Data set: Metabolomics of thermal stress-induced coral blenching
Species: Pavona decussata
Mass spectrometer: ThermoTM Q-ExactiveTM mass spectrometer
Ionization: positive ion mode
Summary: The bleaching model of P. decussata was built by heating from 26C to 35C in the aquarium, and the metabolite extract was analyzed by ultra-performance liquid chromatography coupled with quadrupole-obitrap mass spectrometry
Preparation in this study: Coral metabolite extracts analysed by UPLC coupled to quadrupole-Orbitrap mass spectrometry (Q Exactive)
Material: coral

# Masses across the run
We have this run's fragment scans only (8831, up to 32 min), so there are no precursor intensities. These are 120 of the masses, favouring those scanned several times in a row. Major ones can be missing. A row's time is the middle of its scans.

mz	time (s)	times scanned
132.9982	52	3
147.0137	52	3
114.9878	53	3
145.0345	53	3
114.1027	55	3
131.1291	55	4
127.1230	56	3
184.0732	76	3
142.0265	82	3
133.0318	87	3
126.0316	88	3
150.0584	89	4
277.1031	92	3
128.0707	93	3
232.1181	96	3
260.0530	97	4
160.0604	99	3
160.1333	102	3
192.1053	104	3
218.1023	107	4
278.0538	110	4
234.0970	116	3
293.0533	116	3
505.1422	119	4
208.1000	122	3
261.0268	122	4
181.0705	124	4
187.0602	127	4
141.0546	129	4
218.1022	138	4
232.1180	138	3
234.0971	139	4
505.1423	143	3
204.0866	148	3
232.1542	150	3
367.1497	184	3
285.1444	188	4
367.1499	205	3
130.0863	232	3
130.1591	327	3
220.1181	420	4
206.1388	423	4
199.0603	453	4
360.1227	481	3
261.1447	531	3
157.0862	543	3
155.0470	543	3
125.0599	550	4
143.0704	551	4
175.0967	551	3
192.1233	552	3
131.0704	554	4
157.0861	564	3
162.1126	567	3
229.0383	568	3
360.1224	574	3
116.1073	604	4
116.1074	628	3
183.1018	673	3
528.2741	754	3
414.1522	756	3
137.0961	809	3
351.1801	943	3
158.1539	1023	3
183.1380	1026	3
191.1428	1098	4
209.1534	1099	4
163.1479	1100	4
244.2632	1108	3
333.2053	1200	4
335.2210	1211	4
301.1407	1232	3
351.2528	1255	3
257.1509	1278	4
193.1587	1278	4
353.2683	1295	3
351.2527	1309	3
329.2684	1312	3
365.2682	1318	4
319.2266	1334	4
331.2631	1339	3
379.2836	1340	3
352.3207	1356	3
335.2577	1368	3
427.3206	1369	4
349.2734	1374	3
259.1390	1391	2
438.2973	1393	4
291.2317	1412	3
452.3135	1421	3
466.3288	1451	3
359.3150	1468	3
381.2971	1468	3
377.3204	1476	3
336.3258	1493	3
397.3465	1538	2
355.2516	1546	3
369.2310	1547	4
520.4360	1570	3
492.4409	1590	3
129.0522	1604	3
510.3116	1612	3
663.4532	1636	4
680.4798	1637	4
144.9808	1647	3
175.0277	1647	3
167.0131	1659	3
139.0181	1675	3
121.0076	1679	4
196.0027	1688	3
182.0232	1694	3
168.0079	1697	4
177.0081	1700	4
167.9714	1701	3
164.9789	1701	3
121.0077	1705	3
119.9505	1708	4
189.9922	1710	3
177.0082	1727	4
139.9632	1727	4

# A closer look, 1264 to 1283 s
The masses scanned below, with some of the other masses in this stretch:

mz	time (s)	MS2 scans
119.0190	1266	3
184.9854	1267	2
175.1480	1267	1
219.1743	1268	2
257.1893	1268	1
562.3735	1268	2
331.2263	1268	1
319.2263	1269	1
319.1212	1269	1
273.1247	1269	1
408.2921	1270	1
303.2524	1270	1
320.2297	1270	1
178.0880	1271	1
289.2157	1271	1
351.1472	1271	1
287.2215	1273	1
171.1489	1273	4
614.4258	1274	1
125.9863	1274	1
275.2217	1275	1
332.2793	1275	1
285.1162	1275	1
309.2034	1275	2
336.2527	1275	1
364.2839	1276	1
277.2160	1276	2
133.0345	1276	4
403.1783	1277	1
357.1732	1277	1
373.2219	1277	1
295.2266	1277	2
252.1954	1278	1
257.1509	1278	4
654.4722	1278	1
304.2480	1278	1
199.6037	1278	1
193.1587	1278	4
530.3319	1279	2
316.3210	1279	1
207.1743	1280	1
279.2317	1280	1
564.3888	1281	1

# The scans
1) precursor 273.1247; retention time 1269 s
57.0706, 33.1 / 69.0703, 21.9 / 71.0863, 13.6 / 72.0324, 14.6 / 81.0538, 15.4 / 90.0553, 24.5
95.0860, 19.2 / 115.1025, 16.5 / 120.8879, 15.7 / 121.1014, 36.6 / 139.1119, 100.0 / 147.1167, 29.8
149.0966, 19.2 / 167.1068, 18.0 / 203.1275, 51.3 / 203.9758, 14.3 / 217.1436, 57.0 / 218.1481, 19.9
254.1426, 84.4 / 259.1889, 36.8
Fragments with one fitting formula: 149.0966 C10H13O+, 147.1167 C11H15+, 139.1119 C9H15O+, 121.1014 C9H13+, 95.0860 C7H11+, 90.0553 C3H8NO2+, 69.0703 C5H9+, 57.0706 C4H9+. No formula scored well. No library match.

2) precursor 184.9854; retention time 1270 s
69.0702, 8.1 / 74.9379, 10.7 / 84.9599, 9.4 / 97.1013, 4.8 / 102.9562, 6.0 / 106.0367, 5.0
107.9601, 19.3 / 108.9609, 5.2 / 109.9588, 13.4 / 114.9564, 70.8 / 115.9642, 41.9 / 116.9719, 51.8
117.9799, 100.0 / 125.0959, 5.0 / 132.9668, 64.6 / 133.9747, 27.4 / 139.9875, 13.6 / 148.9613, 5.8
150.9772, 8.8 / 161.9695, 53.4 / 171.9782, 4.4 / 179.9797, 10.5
Reads as inorganic or metal-containing ion. Confidence 0.80.

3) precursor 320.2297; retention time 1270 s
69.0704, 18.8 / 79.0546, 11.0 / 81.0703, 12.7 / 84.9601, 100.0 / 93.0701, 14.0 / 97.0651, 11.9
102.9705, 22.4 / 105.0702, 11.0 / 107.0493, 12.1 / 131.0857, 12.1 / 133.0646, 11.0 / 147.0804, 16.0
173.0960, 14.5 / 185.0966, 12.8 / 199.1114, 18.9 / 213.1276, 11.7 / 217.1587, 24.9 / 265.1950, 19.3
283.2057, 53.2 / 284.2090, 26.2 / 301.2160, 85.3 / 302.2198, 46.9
Ion formula C20H31O3+; adduct and structure open. The selected precursor is its M+1 isotope peak. Confidence 0.97.

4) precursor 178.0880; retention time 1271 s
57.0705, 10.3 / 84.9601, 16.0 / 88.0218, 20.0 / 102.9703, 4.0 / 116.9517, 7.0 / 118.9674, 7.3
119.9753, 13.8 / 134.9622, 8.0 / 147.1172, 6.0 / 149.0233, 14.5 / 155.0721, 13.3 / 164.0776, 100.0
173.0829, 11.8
Fragments with one fitting formula: 57.0705 C4H9+. No formula scored well. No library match.

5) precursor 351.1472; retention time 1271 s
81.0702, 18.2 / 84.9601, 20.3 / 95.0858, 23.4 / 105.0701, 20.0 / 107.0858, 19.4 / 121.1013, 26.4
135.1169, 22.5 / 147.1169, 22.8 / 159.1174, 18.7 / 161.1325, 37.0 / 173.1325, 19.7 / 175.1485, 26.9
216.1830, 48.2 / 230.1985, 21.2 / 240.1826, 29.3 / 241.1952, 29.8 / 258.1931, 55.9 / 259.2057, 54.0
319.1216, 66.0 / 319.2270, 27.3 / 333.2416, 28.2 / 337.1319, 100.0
Mass differences fit CH4O to 319.1216. Fragments with one fitting formula: 173.1325 C13H17+, 161.1325 C12H17+, 159.1174 C12H15+, 147.1169 C11H15+, 135.1169 C10H15+, 121.1013 C9H13+, 107.0858 C8H11+, 105.0701 C8H9+, 95.0858 C7H11+, 81.0702 C6H9+. No formula scored well. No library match.

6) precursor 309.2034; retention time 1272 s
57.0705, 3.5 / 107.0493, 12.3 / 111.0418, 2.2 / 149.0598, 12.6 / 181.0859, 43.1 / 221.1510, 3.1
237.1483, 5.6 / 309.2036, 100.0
Ion C16H30NaO4+, likely [M+Na]+ of C16H30O4; structure open.

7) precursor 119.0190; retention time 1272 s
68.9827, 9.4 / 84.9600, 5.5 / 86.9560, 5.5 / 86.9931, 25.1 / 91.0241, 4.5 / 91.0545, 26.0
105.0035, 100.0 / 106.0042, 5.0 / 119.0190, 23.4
Likely magnesium adduct ion: MgC2H7O4+. Confidence 0.97.

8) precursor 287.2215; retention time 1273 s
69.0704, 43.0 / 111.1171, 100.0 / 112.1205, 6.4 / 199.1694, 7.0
Elutes with scan 6, and together they fit one molecule, C16H30O4, as [M+Na]+ there and [M+H]+ here. 2,2,4-Trimethyl-1,3-pentadienol diisobutyrate, C16H30O4, [M+H]+, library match (level 2). SMILES CC(C)C(=O)OCC(C)(C)C(OC(=O)C(C)C)C(C)C. Compound class: Organic acids and derivatives / Carboxylic acids and derivatives.
Assigned peaks:
  69.0704 = C5H9+
  111.1171 = C8H15+

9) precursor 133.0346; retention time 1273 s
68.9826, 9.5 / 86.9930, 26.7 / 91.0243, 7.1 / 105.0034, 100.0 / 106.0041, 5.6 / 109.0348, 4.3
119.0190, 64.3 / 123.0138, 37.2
Likely magnesium adduct ion: MgC3H9O4+. Confidence 0.97.

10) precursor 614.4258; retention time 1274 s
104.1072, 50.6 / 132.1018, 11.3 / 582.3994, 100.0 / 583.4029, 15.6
Mass differences fit CH4O to 582.3994. Fragments with one fitting formula: 132.1018 C6H14NO2+, 104.1072 C5H14NO+. Often a marker: 104.1072 (choline); isomers are possible. Ranked ion formulas (unconfirmed): C33H60NO9+, score 0.67. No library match.

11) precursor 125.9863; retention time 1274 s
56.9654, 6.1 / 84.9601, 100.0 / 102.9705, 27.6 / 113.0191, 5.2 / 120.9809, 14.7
Likely calcium adduct ion: CaC3H4NO2+. Confidence 0.65.

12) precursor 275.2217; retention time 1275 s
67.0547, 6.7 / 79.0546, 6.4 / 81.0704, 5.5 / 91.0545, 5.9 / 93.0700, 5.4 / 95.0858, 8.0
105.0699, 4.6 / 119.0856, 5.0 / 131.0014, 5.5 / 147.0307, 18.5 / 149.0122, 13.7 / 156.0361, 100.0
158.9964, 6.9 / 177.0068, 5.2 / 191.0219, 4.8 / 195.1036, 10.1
Ion formula C15H31O4+; adduct and structure open. Much of the strong signal is not assigned to this ion.

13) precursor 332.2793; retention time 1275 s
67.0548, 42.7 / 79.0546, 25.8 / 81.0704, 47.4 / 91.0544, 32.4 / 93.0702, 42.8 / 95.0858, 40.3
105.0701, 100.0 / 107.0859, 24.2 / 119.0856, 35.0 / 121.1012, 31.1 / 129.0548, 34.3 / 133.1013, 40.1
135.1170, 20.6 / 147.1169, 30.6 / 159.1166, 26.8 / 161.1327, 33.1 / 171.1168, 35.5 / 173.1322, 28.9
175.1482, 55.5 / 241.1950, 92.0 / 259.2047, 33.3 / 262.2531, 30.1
Best ion formula, uncertain: C18H38NO4+. This spectrum alone may not be enough to confirm it. Confidence 0.66.
Assigned peaks:
  67.0548 = C5H7+
  79.0546 = C6H7+
  81.0704 = C6H9+
  91.0544 = C7H7+
  93.0702 = C7H9+
  95.0858 = C7H11+
  105.0701 = C8H9+
  107.0859 = C8H11+
  119.0856 = C9H11+
  121.1012 = C9H13+
  129.0548 = C6H9O3+
  133.1013 = C10H13+
  135.1170 = C10H15+
  147.1169 = C11H15+
  159.1166 = C12H15+
  161.1327 = C12H17+
  171.1168 = C13H15+
  173.1322 = C13H17+
  175.1482 = C13H19+

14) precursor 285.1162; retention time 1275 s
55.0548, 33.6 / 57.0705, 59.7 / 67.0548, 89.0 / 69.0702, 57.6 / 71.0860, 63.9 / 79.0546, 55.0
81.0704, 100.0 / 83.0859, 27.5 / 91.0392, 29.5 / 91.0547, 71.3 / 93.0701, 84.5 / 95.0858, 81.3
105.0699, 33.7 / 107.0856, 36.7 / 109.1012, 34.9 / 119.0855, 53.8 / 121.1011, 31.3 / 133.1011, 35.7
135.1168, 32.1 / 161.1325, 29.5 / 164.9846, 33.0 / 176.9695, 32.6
Fragments with one fitting formula: 161.1325 C12H17+, 135.1168 C10H15+, 133.1011 C10H13+, 121.1011 C9H13+, 119.0855 C9H11+, 109.1012 C8H13+, 107.0856 C8H11+, 105.0699 C8H9+, 95.0858 C7H11+, 93.0701 C7H9+, 91.0547 C7H7+, 91.0392 C3H7O3+, 83.0859 C6H11+, 81.0704 C6H9+, 79.0546 C6H7+, 71.0860 C5H11+, 69.0702 C5H9+, 67.0548 C5H7+, 57.0705 C4H9+, 55.0548 C4H7+. Often a marker: 91.0547 (benzyl or tropylium); isomers are possible. Ranked ion formulas (unconfirmed): C14H21O4S+, score 0.25. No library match.

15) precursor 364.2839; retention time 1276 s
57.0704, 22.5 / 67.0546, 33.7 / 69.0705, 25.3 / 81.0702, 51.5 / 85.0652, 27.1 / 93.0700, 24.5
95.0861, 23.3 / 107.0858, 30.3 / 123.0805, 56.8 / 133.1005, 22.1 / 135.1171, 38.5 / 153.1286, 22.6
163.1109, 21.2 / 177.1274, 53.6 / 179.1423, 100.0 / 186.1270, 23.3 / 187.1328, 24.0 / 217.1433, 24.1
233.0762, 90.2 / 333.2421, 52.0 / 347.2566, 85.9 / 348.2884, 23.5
Ion C22H38NO3+, likely [M+NH4]+ of C22H34O3; structure open. Confidence 0.74.
Assigned peaks:
  57.0704 = C4H9+
  67.0546 = C5H7+
  69.0705 = C5H9+
  81.0702 = C6H9+
  85.0652 = C5H9O+
  93.0700 = C7H9+
  95.0861 = C7H11+
  107.0858 = C8H11+
  123.0805 = C8H11O+
  133.1005 = C10H13+
  135.1171 = C10H15+
  153.1286 = C10H17O+
  177.1274 = C12H17O+
  187.1328 = C10H19O3+
  333.2421 = C21H33O3+ loss of CH5N

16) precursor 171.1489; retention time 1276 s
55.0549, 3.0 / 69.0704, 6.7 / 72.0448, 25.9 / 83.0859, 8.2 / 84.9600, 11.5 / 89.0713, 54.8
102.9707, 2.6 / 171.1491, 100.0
Tentatively 3-Cyclohexyl-1,1-dimethylurea, CN(C)C(=O)NC1CCCCC1 (C9H18N2O, [M+H]+). Confidence 0.62.
Structure candidates for C9H18N2O [M+H]+, most likely first:
  3-Cyclohexyl-1,1-dimethylurea, CN(C)C(=O)NC1CCCCC1 (62%)
  other (38%)
Assigned peaks:
  55.0549 = C4H7+
  69.0704 = C5H9+
  72.0448 = C3H6NO+ loss of C6H13N
  83.0859 = C6H11+ loss of C3H8N2O
  89.0713 = C3H9N2O+ loss of C6H10
  171.1491 = precursor

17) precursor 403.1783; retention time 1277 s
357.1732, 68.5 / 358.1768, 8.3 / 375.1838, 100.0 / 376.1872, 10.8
Mass differences fit CO to 375.1838, CH2O2 to 357.1732. Ranked ion formulas (unconfirmed): C22H28ClN2O3+, score 0.56; C19H31O7S+, score 0.19. Top candidate: [M+H]+ of C22H27ClN2O3. If C22H28ClN2O3+: assigned ions: 375.1838 C21H28ClN2O2+, 357.1732 C21H26ClN2O+. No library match.

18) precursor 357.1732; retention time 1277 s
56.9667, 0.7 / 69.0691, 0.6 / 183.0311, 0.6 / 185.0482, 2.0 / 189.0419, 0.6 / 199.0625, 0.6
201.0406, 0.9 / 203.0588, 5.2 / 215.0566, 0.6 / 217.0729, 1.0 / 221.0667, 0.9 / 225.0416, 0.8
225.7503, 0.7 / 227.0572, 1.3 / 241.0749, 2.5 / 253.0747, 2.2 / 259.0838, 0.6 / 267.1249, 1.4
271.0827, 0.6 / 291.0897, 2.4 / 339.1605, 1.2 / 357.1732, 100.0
Likely calcium adduct ion: CaC18H27N3O2+. Confidence 0.62.

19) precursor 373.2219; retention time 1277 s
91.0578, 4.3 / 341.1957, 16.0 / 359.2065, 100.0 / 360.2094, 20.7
Mass differences fit CH4O to 341.1957. Ranked ion formulas (unconfirmed): C19H33O7+, score 0.33. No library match.

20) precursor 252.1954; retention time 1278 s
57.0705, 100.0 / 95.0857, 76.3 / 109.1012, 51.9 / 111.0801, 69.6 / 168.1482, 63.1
Ion formula C15H26NO2+; adduct and structure open. Confidence 1.00.
Assigned peaks:
  57.0705 = C4H9+
  95.0857 = C7H11+
  109.1012 = C8H13+
  111.0801 = C7H11O+

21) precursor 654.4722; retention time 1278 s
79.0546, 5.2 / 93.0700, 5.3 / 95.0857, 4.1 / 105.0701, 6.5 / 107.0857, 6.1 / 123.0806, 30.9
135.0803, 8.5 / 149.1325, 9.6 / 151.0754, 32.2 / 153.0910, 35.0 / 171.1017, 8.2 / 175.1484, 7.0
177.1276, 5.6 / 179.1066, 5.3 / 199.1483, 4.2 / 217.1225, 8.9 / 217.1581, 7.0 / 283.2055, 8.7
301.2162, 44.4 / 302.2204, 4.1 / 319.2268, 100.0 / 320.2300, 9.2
Ranked ion formulas (unconfirmed): C40H64NO6+, score 0.79. If C40H64NO6+: assigned ions: 319.2268 C20H31O3+, 301.2162 C20H29O2+, 283.2055 C20H27O+, 217.1581 C15H21O+, 217.1225 C14H17O2+, 199.1483 C15H19+, 179.1066 C11H15O2+, 177.1276 C12H17O+, 175.1484 C13H19+, 171.1017 C9H15O3+, 153.0910 C9H13O2+, 151.0754 C9H11O2+, 149.1325 C11H17+, 135.0803 C9H11O+, 123.0806 C8H11O+, 107.0857 C8H11+, 105.0701 C8H9+, 95.0857 C7H11+, 93.0700 C7H9+, 79.0546 C6H7+. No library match.

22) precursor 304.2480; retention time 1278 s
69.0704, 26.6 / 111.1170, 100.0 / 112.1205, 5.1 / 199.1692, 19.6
Appears at about the same time as scan 6, and the two masses fit one molecule, C16H30O4, as [M+Na]+ there and [M+NH4]+ here. Likely 2,2,4-Trimethyl-1,3-pentadienol diisobutyrate, CC(C)C(=O)OCC(C)(C)C(OC(=O)C(C)C)C(C)C (C16H30O4, [M+NH4]+). Confidence 0.84. Class: Carboxylic acids and derivatives.
Structure candidates for C16H30O4 [M+NH4]+, most likely first:
  2,2,4-Trimethyl-1,3-pentadienol diisobutyrate, CC(C)C(=O)OCC(C)(C)C(OC(=O)C(C)C)C(C)C (84%)
  (3-butanoyloxy-2,2,4-trimethylpentyl) butanoate, CCCC(=O)OCC(C)(C)C(OC(=O)CCC)C(C)C (4%)
  other (12%)
Assigned peaks:
  69.0704 = C5H9+
  111.1170 = C8H15+
  199.1692 = C12H23O2+

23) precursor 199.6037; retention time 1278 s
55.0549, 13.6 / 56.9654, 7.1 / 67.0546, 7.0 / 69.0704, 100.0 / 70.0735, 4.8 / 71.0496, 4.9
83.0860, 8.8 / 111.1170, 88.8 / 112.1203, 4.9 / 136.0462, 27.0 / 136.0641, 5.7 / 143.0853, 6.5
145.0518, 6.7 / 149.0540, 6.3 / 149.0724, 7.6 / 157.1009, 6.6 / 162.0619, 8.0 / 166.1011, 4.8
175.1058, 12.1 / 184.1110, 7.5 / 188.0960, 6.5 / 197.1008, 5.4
No formula scored well. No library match.

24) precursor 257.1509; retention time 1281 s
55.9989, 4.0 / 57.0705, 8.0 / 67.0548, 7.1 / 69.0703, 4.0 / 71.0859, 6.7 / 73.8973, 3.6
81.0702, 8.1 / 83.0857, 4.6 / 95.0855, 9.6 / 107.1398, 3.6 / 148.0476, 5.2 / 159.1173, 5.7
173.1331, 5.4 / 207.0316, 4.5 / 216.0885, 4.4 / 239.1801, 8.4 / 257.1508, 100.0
Ion formula C15H22NaO2+; adduct and structure open. Another ion of the same compound would help confirm this. Confidence 0.97.
Assigned peaks:
  57.0705 = C4H9+
  67.0548 = C5H7+
  69.0703 = C5H9+
  71.0859 = C5H11+
  81.0702 = C6H9+
  83.0857 = C6H11+
  95.0855 = C7H11+
  159.1173 = C12H15+ loss of C3H7NaO2
  173.1331 = C13H17+ loss of C2H5NaO2
  257.1508 = precursor

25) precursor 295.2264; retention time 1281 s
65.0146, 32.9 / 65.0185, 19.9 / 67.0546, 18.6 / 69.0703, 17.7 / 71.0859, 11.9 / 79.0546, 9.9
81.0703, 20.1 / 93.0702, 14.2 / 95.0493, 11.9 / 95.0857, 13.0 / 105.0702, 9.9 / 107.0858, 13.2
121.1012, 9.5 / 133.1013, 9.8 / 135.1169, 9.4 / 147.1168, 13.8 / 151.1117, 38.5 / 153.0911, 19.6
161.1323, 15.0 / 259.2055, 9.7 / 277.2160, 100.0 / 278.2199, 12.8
Ion C18H31O3+, likely [M+H]+ of C18H30O3; structure open. Confidence 0.87.
Assigned peaks:
  67.0546 = C5H7+
  69.0703 = C5H9+
  71.0859 = C5H11+
  79.0546 = C6H7+
  81.0703 = C6H9+
  93.0702 = C7H9+
  95.0493 = C6H7O+
  95.0857 = C7H11+
  105.0702 = C8H9+
  107.0858 = C8H11+
  121.1012 = C9H13+
  133.1013 = C10H13+
  135.1169 = C10H15+
  147.1168 = C11H15+
  151.1117 = C10H15O+
  153.0911 = C9H13O2+
  161.1323 = C12H17+
  259.2055 = C18H27O+ loss of 2 H2O
  277.2160 = C18H29O2+ loss of H2O

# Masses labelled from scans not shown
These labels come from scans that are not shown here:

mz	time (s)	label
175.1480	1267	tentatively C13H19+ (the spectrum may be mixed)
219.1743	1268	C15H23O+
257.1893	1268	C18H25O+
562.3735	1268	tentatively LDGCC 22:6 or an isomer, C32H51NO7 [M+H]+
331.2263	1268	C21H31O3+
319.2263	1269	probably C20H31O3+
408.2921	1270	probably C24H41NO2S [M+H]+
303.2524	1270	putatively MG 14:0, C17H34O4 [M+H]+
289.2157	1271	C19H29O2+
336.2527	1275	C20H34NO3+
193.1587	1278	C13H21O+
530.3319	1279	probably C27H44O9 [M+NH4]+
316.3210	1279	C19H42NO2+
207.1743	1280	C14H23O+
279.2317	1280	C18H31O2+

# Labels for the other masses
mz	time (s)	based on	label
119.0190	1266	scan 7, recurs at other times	probably a magnesium adduct ion (perhaps background, or a peak's tail)
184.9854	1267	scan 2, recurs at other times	probably an inorganic or metal-containing ion (perhaps background, or a peak's tail)
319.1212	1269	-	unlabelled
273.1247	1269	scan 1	unlabelled
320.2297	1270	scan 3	perhaps an isotope peak of C20H31O3+
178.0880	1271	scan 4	unlabelled
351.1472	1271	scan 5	unlabelled
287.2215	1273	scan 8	putatively 2,2,4-Trimethyl-1,3-pentadienol diisobutyrate, C16H30O4 [M+H]+, usually a lab contaminant
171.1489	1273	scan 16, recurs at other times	tentatively 3-Cyclohexyl-1,1-dimethylurea, C9H18N2O [M+H]+ (perhaps background, or a peak's tail)
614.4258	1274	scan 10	unlabelled
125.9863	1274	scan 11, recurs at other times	probably a calcium adduct ion (perhaps background, or a peak's tail)
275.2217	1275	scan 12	probably C15H31O4+ (the spectrum may be mixed)
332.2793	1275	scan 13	tentatively C18H38NO4+
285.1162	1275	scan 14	unlabelled
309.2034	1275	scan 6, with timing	probably [M+Na]+ of the molecule that gives 287.2215 (C16H30O4), usually a lab contaminant
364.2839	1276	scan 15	probably C22H34O3 [M+NH4]+
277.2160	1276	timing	probably [M+H-H2O]+ of the molecule that gives 295.2266 (C18H30O3)
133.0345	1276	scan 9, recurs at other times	probably a magnesium adduct ion (perhaps background, or a peak's tail)
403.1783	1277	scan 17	unlabelled
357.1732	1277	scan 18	probably a calcium adduct ion
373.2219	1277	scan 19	unlabelled
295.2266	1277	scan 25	probably C18H30O3 [M+H]+
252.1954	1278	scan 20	C15H26NO2+
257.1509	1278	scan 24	probably C15H22NaO2+
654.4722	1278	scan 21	unlabelled
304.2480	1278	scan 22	likely 2,2,4-Trimethyl-1,3-pentadienol diisobutyrate, C16H30O4 [M+NH4]+, usually a lab contaminant
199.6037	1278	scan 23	unlabelled
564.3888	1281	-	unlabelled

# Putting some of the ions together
- At 1273 s, 2 masses probably come from one molecule, putatively 2,2,4-Trimethyl-1,3-pentadienol diisobutyrate (C16H30O4), usually a lab contaminant: 287.2215 [M+H]+ and 309.2034 [M+Na]+.
- At 1277 s, 2 masses probably come from one molecule, C18H30O3: 295.2266 [M+H]+ and 277.2160 [M+H-H2O]+.